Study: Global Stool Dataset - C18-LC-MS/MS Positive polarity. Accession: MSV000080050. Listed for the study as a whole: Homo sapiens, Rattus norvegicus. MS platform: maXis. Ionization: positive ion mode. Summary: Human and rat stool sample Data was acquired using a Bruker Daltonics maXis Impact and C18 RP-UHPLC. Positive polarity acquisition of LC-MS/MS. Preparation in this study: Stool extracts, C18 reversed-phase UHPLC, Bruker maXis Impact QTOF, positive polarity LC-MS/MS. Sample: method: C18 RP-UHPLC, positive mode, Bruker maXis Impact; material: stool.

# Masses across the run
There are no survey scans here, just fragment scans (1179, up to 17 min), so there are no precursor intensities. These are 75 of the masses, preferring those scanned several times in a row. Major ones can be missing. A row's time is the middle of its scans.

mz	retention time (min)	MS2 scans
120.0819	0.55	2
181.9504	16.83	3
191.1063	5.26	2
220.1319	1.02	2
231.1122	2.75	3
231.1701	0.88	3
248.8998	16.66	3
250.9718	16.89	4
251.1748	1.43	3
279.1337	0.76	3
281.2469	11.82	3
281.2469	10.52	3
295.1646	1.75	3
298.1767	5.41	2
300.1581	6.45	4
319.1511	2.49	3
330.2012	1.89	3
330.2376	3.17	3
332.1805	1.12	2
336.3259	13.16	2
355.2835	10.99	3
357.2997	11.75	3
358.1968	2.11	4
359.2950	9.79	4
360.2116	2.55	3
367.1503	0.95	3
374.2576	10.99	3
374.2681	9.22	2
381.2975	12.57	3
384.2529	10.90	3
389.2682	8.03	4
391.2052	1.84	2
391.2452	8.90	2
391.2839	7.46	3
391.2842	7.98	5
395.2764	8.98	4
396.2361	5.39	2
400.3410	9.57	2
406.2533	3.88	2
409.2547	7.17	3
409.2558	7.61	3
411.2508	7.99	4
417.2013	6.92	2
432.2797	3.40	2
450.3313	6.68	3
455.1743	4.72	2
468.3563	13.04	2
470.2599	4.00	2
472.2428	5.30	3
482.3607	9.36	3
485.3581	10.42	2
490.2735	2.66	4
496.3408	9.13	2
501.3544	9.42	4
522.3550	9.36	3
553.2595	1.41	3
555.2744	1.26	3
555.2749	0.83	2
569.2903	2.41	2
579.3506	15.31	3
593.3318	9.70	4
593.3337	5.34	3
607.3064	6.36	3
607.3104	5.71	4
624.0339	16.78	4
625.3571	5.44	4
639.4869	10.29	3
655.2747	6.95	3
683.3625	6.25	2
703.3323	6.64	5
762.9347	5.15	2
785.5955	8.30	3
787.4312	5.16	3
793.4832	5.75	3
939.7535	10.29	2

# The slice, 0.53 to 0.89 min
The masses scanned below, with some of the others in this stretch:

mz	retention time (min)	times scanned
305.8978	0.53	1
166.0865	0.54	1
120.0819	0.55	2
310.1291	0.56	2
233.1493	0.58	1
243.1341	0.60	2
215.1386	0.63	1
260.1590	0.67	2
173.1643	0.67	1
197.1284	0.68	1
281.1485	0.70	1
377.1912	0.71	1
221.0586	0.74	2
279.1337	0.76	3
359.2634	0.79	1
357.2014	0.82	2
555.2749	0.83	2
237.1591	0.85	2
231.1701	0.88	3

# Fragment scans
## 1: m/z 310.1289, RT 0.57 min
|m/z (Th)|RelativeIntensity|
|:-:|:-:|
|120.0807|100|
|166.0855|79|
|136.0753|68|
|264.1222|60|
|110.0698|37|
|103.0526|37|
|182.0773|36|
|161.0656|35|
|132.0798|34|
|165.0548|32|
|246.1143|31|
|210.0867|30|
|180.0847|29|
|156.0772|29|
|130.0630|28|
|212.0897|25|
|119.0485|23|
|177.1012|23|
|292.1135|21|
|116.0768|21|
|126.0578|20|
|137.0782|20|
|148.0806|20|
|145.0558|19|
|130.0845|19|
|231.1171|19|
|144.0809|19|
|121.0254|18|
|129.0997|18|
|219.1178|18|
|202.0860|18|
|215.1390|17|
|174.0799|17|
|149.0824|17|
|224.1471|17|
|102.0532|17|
Likely formula C15H19NO6 ([M+H]+, ion C15H20NO6+).

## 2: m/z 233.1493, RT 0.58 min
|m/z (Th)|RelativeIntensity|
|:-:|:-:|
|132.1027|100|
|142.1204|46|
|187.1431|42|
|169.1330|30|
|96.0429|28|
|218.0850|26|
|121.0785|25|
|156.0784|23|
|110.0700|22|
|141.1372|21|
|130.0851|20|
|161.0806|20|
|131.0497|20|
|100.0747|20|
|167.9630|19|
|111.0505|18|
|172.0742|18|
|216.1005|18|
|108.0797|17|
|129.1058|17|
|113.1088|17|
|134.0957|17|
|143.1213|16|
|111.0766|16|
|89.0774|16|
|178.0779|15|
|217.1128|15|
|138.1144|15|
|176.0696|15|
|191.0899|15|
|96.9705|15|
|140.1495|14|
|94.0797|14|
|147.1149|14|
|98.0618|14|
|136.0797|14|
Likely formula C10H20N2O4 ([M+H]+, ion C10H21N2O4+).

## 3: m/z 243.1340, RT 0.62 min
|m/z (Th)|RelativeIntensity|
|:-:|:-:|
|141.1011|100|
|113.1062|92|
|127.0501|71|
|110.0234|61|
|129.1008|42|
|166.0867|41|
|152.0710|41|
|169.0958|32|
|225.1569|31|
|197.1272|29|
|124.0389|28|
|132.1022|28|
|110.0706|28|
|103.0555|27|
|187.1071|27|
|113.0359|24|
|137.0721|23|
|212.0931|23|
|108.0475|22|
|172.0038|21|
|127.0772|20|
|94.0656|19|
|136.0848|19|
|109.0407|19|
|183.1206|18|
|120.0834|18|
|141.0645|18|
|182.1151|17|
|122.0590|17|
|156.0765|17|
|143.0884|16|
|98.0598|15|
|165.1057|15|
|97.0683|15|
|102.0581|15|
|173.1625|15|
Likely formula C11H18N2O4 ([M+H]+, ion C11H19N2O4+).
Fragment ions:
  94.0656 = C6H8N+ loss of C5H11NO4
  98.0598 = C5H8NO+ loss of C6H11NO3
  110.0234 = C5H4NO2+ loss of C6H15NO2
  113.1062 = C6H13N2+ loss of C5H6O4
  122.0590 = C7H8NO+ loss of C4H11NO3
  124.0389 = C6H6NO2+ loss of C5H13NO2
  127.0501 = C5H7N2O2+ loss of C6H12O2
  129.1008 = C6H13N2O+ loss of C5H6O3
  132.1022 = C6H14NO2+ loss of C5H5NO2
  141.0645 = C6H9N2O2+ loss of C5H10O2
  141.1011 = C7H13N2O+ loss of C4H6O3
  152.0710 = C8H10NO2+ loss of C3H9NO2
  166.0867 = C9H12NO2+ loss of C2H7NO2
  169.0958 = C8H13N2O2+ loss of C3H6O2
  187.1071 = C8H15N2O3+ loss of C3H4O
  197.1272 = C10H17N2O2+ loss of CH2O2

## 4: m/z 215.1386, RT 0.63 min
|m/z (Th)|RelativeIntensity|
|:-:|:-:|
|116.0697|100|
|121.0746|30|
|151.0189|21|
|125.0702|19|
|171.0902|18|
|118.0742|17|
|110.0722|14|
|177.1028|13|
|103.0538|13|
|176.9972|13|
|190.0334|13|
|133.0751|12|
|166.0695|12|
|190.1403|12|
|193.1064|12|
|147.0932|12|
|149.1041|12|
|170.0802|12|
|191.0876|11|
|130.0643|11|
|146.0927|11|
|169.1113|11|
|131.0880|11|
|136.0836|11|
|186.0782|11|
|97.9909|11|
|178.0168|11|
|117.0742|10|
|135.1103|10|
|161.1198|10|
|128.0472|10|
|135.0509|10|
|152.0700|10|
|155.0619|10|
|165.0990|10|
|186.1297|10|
Tentative composition C10H19N2O3+. This scan alone may not settle the call.

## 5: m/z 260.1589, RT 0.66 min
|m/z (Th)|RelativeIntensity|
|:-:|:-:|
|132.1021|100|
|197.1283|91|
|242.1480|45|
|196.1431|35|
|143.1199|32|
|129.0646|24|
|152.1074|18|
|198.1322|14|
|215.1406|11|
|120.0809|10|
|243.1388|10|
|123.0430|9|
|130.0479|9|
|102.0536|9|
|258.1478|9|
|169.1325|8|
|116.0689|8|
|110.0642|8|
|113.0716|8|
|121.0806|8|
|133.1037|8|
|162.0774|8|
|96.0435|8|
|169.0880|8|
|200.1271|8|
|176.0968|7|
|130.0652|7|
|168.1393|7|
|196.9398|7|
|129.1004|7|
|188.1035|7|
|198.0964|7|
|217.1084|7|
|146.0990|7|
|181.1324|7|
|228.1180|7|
Comes out with scan 3, and together they fit one molecule, C11H18N2O4, as [M+H]+ there and [M+NH4]+ here. Without that clue: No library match. Tentative formulas, best first: C11H22N3O4+, score 0.75. The first would be C11H21N3O4 as [M+H]+. Under C11H22N3O4+: fragments: 242.1480 C11H20N3O3+, 200.1271 C10H18NO3+, 197.1283 C10H17N2O2+, 196.1431 C10H18N3O+, 188.1035 C7H14N3O3+, 181.1324 C10H17N2O+, 169.1325 C9H17N2O+, 152.1074 C9H14NO+, 132.1021 C6H14NO2+, 129.0646 C5H9N2O2+, 123.0430 C7H7O2+, 120.0809 C8H10N+, 113.0716 C5H9N2O+, 96.0435 C5H6NO+. Mass differences fit H2O to 242.1480, CH2O2 + H2O to 196.1431.

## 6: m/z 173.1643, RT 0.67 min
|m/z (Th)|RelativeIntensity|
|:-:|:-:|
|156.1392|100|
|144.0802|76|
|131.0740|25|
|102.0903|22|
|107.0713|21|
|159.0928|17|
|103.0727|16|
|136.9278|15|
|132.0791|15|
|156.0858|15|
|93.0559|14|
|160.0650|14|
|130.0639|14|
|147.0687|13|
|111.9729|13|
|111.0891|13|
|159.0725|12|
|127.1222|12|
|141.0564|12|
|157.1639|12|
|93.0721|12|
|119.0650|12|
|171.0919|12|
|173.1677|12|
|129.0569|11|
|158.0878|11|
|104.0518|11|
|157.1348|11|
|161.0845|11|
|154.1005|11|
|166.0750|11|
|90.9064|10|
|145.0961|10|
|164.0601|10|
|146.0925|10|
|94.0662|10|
Tentative composition C9H21N2O+. Some main peaks are unassigned, so the spectrum may be mixed.

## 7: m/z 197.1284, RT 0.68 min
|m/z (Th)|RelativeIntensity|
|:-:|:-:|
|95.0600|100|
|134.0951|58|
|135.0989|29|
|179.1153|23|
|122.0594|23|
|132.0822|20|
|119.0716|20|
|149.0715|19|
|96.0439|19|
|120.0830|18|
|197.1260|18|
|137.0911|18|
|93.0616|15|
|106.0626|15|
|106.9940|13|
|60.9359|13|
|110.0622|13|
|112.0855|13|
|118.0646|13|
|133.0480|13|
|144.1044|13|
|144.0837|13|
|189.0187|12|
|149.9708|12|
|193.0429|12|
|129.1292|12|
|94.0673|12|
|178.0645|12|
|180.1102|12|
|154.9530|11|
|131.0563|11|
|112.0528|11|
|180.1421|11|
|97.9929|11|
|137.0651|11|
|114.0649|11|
Likely formula C10H16N2O2 ([M+H]+, ion C10H17N2O2+).

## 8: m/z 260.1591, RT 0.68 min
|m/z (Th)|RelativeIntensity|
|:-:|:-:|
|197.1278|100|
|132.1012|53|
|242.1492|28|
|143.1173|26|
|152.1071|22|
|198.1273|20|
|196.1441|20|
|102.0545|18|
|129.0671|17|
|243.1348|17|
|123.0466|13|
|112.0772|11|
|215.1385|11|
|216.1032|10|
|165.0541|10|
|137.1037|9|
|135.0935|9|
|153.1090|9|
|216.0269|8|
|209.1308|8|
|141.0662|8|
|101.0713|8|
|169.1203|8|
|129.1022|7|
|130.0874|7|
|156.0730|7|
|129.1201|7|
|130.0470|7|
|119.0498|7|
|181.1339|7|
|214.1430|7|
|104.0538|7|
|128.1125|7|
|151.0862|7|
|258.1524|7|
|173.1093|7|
Elutes with scan 3, and the two masses fit one molecule, C11H18N2O4, as [M+H]+ there and [M+NH4]+ here. The ion is then C11H22N3O4+.
Fragment ions:
  101.0713 = C4H9N2O+ loss of C7H13NO3
  102.0545 = C4H8NO2+ loss of C7H14N2O2
  119.0498 = C8H7O+
  129.1022 = C6H13N2O+ loss of C5H9NO3
  132.1012 = C6H14NO2+ loss of C5H8N2O2
  141.0662 = C6H9N2O2+ loss of C5H13NO2
  143.1173 = C7H15N2O+ loss of C4H7NO3
  151.0862 = C8H11N2O+
  152.1071 = C9H14NO+ loss of C2H8N2O3
  181.1339 = C10H17N2O+ loss of CH5NO3
  196.1441 = C10H18N3O+ loss of CH2O2 + H2O
  197.1278 = C10H17N2O2+ loss of CH5NO2
  215.1385 = C10H19N2O3+ loss of CH3NO
  242.1492 = C11H20N3O3+ loss of H2O
  243.1348 = C11H19N2O4+ loss of NH3

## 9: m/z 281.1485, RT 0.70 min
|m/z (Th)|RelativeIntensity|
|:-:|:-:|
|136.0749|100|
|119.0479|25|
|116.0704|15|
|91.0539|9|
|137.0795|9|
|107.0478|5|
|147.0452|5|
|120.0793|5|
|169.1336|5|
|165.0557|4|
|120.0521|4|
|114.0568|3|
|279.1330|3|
Tentatively Tyrosyl-Valine, CC(C)C(NC(=O)C(N)Cc1ccc(O)cc1)C(=O)O or a related isomer (C14H20N2O4, [M+H]+).
Fragment ions:
  91.0539 = C7H7+ loss of C7H14N2O4
  107.0478 = C7H7O+ loss of C7H14N2O3
  116.0704 = C5H10NO2+ loss of C9H11NO2
  119.0479 = C8H7O+ loss of C6H14N2O3
  136.0749 = C8H10NO+ loss of C6H11NO3
  169.1336 = C9H17N2O+ loss of C5H4O3

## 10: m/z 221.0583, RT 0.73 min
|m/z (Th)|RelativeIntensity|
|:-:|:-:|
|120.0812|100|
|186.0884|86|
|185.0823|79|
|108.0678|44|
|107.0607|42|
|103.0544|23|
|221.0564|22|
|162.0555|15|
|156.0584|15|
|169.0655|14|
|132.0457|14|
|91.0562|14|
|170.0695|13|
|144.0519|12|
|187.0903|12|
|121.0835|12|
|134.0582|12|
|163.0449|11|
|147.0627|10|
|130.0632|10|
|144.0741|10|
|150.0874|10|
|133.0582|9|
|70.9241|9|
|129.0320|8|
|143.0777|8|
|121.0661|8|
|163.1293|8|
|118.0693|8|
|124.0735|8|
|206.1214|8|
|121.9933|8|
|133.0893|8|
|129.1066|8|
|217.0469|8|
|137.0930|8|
Tentative composition C10H10ClN4+.
Fragment ions:
  103.0544 = C8H7+ loss of C2H3ClN4
  107.0607 = C6H7N2+ loss of C4H3ClN2
  108.0678 = C6H8N2+•
  120.0812 = C8H10N+ loss of C2ClN3
  134.0582 = C6H6N4+•
  185.0823 = C10H9N4+ loss of HCl
  186.0884 = C10H10N4+•
  221.0564 = C10H10ClN4+ (precursor)
Ranked candidates for C10H9ClN4 [M+H]+:
  4-N-(6-chloropyridazin-3-yl)benzene-1,4-diamine, Nc1ccc(Nc2ccc(Cl)nn2)cc1 0.11
  Nc1ccc(Nc2nccc(Cl)n2)cc1 (in silico) 0.05
  something else 0.84

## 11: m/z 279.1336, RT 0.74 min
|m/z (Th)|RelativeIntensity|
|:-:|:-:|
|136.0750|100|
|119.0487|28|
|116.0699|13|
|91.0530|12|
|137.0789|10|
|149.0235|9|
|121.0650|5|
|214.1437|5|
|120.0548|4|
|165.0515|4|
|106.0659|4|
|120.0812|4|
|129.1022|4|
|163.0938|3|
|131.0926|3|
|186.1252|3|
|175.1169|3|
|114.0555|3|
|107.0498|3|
[M+H]+ of C14H18N2O4; probably tyrosyl-proline, NC(Cc1ccc(O)cc1)C(=O)N1CCCC1C(=O)O or a near isomer.
Fragment ions:
  91.0530 = C7H7+ loss of C7H12N2O4
  116.0699 = C5H10NO2+ loss of C9H9NO2
  119.0487 = C8H7O+ loss of C6H12N2O3
  121.0650 = C8H9O+ loss of C6H10N2O3
  136.0750 = C8H10NO+ loss of C6H9NO3
  149.0235 = C8H5O3+ loss of C6H14N2O

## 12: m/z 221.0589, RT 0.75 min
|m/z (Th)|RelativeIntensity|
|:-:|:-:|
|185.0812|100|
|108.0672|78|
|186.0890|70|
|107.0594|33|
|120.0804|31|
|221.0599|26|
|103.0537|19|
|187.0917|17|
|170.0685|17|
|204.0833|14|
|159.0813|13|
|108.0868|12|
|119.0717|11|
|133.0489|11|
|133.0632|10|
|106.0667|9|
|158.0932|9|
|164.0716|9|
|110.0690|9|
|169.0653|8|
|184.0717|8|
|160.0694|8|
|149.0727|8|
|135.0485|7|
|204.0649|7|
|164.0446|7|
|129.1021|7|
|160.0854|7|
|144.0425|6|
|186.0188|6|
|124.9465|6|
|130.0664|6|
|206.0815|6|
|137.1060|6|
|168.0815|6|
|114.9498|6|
Likely formula C10H9ClN4 ([M+H]+, ion C10H10ClN4+).
Fragment ions:
  103.0537 = C8H7+ loss of C2H3ClN4
  107.0594 = C6H7N2+ loss of C4H3ClN2
  108.0672 = C6H8N2+•
  119.0717 = C8H9N+•
  120.0804 = C8H10N+ loss of C2ClN3
  185.0812 = C10H9N4+ loss of HCl
  186.0890 = C10H10N4+•
  221.0599 = C10H10ClN4+ (precursor)

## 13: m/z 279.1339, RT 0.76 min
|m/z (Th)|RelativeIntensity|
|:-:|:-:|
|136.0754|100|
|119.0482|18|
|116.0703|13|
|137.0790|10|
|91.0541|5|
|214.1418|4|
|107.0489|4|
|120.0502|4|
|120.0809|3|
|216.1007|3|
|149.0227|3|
tyrosyl-proline, NC(Cc1ccc(O)cc1)C(=O)N1CCCC1C(=O)O or a close isomer (C14H18N2O4, [M+H]+).
Fragment ions:
  91.0541 = C7H7+ loss of C7H12N2O4
  107.0489 = C7H7O+ loss of C7H12N2O3
  116.0703 = C5H10NO2+ loss of C9H9NO2
  119.0482 = C8H7O+ loss of C6H12N2O3
  136.0754 = C8H10NO+ loss of C6H9NO3

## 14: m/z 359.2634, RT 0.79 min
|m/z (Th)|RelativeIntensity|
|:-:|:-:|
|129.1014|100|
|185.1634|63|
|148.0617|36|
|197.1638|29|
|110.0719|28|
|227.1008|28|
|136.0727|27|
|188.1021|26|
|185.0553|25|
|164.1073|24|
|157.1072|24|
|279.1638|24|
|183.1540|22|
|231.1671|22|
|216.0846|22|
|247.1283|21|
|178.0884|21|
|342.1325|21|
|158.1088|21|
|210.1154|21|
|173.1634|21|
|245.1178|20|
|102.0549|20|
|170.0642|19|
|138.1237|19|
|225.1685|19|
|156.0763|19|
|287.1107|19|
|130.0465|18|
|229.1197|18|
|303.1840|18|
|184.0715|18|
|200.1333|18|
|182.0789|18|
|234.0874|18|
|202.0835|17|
Tentative composition C17H35N4O4+. This scan alone may not settle the call.

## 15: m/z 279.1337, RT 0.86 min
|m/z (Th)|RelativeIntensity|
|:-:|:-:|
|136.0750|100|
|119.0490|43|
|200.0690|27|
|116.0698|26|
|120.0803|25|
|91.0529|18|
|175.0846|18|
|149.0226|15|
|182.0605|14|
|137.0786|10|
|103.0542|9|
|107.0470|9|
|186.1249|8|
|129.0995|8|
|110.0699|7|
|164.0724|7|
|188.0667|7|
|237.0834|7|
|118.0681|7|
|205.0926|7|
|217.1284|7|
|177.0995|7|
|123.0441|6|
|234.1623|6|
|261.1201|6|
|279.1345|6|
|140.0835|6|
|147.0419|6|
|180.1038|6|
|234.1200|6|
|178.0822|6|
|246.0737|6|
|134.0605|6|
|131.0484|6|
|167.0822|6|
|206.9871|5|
Likely formula C14H18N2O4 ([M+H]+, ion C14H19N2O4+). Class: Carboxylic acids and derivatives.
Fragment ions:
  91.0529 = C7H7+ loss of C7H12N2O4
  103.0542 = C8H7+ loss of C6H12N2O4
  116.0698 = C5H10NO2+ loss of C9H9NO2
  119.0490 = C8H7O+ loss of C6H12N2O3
  120.0803 = C8H10N+ loss of C6H9NO4
  123.0441 = C7H7O2+ loss of C7H12N2O2
  131.0484 = C9H7O+ loss of C5H12N2O3
  134.0605 = C8H8NO+ loss of C6H11NO3
  136.0750 = C8H10NO+ loss of C6H9NO3
  149.0226 = C8H5O3+ loss of C6H14N2O
  167.0822 = C8H11N2O2+ loss of C6H8O2
  182.0605 = C12H8NO+
  200.0690 = C12H10NO2+
  279.1345 = C14H19N2O4+ (precursor)

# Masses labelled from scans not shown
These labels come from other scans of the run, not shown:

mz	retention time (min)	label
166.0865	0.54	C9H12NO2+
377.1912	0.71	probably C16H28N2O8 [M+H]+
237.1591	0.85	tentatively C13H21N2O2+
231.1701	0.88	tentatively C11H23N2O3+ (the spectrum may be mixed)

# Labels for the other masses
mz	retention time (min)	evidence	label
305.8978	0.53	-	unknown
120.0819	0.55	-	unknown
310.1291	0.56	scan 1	probably C15H19NO6 [M+H]+
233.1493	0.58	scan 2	probably C10H20N2O4 [M+H]+
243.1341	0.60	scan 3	probably C11H18N2O4 [M+H]+
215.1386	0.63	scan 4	tentatively C10H19N2O3+
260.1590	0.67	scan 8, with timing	probably [M+NH4]+ of the molecule that gives 243.1341 (C11H18N2O4)
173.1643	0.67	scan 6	tentatively C9H21N2O+ (the spectrum may be mixed)
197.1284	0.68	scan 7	probably C10H16N2O2 [M+H]+
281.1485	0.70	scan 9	tentatively Tyrosyl-Valine or an isomer, C14H20N2O4 [M+H]+
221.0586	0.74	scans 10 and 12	probably C10H9ClN4 [M+H]+
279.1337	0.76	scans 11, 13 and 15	likely tyrosyl-proline or an isomer, C14H18N2O4 [M+H]+
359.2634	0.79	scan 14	tentatively C17H35N4O4+
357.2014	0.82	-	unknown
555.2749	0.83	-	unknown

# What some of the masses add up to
- At 0.60 min, 2 masses probably come from one molecule, C11H18N2O4: 243.1341 [M+H]+ and 260.1590 [M+NH4]+.